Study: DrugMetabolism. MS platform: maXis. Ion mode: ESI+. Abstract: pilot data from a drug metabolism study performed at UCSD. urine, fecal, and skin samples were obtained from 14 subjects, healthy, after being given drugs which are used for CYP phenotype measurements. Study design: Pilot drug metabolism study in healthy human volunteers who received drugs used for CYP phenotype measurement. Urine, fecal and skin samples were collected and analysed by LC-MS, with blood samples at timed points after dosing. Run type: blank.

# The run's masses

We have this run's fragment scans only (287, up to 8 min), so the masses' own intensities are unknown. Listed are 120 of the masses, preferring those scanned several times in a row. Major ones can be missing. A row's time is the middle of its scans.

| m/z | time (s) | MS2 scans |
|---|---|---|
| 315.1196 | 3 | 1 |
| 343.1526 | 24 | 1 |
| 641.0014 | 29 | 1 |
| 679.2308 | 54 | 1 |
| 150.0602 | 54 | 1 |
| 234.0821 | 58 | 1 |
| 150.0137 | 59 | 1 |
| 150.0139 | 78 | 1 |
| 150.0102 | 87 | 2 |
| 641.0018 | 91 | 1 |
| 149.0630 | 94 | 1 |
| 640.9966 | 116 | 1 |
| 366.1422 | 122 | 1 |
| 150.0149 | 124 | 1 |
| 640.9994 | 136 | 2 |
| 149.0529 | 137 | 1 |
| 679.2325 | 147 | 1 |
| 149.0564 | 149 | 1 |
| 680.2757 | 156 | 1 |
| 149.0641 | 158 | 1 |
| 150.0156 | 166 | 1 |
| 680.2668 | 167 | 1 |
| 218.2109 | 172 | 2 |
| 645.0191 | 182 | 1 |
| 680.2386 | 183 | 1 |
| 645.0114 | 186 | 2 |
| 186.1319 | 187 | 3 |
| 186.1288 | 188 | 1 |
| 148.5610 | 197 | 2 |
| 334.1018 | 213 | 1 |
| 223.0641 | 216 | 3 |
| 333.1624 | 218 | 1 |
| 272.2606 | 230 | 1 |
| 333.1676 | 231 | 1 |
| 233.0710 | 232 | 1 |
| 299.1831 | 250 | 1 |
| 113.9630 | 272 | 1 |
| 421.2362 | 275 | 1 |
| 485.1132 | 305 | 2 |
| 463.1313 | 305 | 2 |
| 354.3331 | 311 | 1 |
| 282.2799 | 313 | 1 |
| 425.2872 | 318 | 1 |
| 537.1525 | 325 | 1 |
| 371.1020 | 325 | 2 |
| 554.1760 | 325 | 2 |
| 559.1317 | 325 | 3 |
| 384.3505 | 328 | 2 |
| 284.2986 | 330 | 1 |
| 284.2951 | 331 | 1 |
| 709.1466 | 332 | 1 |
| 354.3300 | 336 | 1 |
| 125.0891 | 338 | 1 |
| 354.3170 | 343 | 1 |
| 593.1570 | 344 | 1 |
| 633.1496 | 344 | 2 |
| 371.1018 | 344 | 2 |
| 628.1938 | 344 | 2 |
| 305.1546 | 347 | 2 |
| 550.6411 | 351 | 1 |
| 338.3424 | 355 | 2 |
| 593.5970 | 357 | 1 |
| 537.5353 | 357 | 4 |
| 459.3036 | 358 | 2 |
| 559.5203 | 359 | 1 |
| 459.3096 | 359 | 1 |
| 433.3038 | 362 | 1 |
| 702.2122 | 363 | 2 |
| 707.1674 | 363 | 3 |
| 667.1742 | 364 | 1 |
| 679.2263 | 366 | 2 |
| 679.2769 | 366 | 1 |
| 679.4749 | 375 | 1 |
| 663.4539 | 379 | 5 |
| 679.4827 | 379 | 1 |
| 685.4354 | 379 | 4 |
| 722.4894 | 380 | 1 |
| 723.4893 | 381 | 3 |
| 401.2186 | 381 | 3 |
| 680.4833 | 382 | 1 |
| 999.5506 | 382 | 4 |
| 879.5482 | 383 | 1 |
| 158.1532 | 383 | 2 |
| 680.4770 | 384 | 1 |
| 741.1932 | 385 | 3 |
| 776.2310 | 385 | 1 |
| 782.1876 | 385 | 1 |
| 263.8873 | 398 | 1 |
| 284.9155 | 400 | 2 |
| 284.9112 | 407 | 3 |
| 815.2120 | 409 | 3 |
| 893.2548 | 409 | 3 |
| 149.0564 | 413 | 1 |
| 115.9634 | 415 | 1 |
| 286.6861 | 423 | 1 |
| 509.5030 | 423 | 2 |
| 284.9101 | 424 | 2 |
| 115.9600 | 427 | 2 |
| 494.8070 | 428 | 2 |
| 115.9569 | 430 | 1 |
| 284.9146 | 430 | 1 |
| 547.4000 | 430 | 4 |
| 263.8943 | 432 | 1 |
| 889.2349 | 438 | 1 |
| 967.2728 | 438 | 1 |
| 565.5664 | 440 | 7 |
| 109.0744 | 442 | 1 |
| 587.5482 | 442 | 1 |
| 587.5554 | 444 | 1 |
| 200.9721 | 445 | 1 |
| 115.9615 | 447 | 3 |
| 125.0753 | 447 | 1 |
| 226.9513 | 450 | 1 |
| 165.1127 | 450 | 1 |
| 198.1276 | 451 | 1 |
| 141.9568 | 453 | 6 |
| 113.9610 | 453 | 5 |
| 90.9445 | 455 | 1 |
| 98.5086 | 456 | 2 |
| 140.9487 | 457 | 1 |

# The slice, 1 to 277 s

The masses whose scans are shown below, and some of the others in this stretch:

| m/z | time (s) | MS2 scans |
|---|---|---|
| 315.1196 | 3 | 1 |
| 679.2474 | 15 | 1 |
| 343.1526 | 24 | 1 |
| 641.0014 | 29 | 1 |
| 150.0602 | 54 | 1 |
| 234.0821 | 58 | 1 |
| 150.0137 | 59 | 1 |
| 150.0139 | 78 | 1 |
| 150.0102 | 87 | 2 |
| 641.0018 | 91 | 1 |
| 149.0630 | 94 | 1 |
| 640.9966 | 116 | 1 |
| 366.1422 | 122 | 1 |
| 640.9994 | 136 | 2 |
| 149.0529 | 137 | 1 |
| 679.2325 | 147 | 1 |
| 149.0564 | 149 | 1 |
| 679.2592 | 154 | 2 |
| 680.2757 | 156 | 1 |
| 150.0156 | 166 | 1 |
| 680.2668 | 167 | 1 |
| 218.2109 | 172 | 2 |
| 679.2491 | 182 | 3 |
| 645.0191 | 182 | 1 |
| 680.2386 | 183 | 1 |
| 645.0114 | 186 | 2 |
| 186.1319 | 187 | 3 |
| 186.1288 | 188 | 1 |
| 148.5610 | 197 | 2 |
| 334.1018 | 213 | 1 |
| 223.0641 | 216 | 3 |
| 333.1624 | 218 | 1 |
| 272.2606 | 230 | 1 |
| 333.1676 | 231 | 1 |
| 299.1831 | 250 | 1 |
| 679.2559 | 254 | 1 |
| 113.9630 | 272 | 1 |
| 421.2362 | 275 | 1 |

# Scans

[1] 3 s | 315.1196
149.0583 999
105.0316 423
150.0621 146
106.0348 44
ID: [M+H]+ of C18H18O5, probably Diethylene glycol dibenzoate, O=C(OCCOCCOC(=O)c1ccccc1)c1ccccc1. This scan alone may not settle the call.
Structure candidates for C18H18O5 [M+H]+, most likely first: Diethylene glycol dibenzoate, O=C(OCCOCCOC(=O)c1ccccc1)c1ccccc1 0.80; something else 0.20
Peak formulas, by exact mass: 105.0316 C7H5O+ benzoyl; 149.0583 C9H9O2+

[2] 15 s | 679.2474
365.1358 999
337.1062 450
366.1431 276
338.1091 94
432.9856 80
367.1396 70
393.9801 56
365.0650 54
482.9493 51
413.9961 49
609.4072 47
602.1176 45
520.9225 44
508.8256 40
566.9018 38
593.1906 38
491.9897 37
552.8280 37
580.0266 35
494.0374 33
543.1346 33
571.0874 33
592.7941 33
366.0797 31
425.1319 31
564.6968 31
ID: No annotation.

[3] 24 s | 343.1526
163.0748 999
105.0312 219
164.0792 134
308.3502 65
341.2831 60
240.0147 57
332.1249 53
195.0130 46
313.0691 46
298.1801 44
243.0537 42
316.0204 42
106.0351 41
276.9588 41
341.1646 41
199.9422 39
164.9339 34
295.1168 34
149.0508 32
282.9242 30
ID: Tentatively Di(propylene glycol) dibenzoate, CC(COCC(C)OC(=O)c1ccccc1)OC(=O)c1ccccc1 or a related isomer (C20H22O5, [M+H]+). This scan alone may not settle the call.
Structure candidates for C20H22O5 [M+H]+, most likely first: Di(propylene glycol) dibenzoate, CC(COCC(C)OC(=O)c1ccccc1)OC(=O)c1ccccc1 0.31; 2-(2-benzoyloxypropoxy)propyl benzoate, CC(COC(=O)c1ccccc1)OCC(C)OC(=O)c1ccccc1 0.04; something else 0.65
Peak formulas, by exact mass: 163.0748 C10H11O2+

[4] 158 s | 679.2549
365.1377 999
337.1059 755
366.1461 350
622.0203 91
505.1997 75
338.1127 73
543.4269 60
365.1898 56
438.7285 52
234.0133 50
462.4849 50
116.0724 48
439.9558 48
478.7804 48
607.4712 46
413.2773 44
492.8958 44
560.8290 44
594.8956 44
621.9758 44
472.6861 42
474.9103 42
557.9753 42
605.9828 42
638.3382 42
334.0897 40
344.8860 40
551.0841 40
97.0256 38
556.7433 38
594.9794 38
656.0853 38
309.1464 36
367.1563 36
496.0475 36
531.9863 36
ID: Best ion formula, uncertain: C38H40NaO10+. Another ion of the same compound would help confirm this.

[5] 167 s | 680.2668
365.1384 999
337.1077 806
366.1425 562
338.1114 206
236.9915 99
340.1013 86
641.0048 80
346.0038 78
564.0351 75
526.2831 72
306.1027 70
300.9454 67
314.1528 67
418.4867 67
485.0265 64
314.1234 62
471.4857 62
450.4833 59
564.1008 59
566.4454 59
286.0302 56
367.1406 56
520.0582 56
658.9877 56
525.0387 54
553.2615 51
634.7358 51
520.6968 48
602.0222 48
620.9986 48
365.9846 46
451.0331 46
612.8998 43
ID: Ranked ion formulas (unconfirmed): C34H43NNaO12+ 0.09.

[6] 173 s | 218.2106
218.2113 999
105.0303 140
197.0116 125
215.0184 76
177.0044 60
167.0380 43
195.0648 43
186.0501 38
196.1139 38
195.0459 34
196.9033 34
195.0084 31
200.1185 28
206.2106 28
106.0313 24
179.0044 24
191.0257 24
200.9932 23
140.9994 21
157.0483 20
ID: Best ion formula, uncertain: C12H28NO2+. This scan alone may not settle the call.

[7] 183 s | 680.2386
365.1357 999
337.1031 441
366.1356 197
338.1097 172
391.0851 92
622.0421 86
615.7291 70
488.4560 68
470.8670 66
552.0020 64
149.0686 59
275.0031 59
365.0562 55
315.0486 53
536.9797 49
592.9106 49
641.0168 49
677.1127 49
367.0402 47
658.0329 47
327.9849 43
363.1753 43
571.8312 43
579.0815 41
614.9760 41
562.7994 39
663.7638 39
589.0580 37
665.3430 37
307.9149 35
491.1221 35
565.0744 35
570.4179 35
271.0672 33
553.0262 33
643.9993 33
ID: Ranked ion formulas (unconfirmed): C28H42NO18+ 0.32.

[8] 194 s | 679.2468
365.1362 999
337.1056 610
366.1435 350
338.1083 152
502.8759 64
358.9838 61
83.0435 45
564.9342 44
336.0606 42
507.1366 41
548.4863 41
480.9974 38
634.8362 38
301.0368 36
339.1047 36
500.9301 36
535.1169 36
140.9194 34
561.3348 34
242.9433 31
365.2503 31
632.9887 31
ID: Ranked ion formulas (unconfirmed): C29H43O18+ 0.29; C33H40N2NaO12+ 0.10.

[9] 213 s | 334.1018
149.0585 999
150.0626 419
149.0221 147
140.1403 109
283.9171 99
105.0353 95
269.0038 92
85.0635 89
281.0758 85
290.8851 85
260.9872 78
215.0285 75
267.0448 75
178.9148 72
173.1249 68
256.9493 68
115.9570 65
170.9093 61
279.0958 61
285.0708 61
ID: Ranked ion formulas (unconfirmed): C15H16N3O6+ 0.22.

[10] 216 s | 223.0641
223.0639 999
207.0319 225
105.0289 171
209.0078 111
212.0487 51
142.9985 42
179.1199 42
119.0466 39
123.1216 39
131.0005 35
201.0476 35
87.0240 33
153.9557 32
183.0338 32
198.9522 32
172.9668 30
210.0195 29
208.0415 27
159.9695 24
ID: Reads as siloxane background ion. This scan alone may not settle the call.

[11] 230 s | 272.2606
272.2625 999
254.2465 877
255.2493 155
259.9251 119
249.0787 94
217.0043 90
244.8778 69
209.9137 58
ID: Ranked ion formulas (unconfirmed): C16H34NO2+ 0.30.

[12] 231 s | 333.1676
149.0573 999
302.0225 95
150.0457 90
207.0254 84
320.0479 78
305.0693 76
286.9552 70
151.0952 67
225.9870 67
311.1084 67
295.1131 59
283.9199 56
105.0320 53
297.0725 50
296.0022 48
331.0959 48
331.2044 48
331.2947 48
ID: Best ion formula, uncertain: C17H26NaO5+. Another ion of the same compound would help confirm this.
Peak formulas, by exact mass: 151.0952 C6H15O4+; 207.0254 C8H8NaO5+

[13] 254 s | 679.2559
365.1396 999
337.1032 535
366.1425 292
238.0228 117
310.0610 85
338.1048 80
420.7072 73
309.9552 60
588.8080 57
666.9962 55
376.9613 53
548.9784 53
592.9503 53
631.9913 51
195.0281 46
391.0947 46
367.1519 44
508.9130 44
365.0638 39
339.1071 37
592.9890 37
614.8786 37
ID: Ranked ion formulas (unconfirmed): C33H43O15+ 0.21; C26H48O18P+ 0.09.

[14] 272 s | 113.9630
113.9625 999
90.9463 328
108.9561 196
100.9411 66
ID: Reads as inorganic or metal-containing ion.

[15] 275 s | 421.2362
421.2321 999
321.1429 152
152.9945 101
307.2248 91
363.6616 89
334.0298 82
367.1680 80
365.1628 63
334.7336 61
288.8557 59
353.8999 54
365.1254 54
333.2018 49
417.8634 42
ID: Best ion formula, uncertain: C18H39NaO7P+. This scan alone may not settle the call.

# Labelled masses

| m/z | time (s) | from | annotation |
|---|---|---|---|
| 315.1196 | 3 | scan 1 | likely Diethylene glycol dibenzoate, C18H18O5 [M+H]+, usually a lab contaminant |
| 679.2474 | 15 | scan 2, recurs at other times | unlabelled (perhaps background, or a peak's tail) |
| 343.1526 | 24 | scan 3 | tentatively Di(propylene glycol) dibenzoate or an isomer, C20H22O5 [M+H]+, usually a lab contaminant |
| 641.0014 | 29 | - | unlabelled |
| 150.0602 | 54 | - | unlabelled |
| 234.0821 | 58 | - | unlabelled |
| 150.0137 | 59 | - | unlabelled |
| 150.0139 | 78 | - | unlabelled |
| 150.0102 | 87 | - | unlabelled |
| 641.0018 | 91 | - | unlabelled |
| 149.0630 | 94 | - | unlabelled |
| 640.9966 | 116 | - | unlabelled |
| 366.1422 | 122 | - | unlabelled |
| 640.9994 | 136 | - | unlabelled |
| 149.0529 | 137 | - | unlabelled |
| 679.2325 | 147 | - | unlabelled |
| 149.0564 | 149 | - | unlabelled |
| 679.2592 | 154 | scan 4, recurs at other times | tentatively C38H40NaO10+ (perhaps background, or a peak's tail) |
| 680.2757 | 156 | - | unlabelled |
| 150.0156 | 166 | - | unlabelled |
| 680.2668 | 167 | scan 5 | unlabelled |
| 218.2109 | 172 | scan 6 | tentatively C12H28NO2+ |
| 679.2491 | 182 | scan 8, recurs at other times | unlabelled (perhaps background, or a peak's tail) |
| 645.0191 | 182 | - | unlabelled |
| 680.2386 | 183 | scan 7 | unlabelled |
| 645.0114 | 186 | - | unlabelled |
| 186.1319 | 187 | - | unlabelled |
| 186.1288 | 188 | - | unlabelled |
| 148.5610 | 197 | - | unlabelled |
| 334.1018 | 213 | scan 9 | unlabelled |
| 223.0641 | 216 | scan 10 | probably a siloxane background ion |
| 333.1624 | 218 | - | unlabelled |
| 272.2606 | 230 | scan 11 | unlabelled |
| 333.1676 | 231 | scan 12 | tentatively C17H26NaO5+ |
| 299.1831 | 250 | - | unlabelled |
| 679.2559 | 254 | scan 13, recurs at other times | unlabelled (perhaps background, or a peak's tail) |
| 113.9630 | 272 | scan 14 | probably an inorganic or metal-containing ion |
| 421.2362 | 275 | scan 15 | tentatively C18H39NaO7P+ |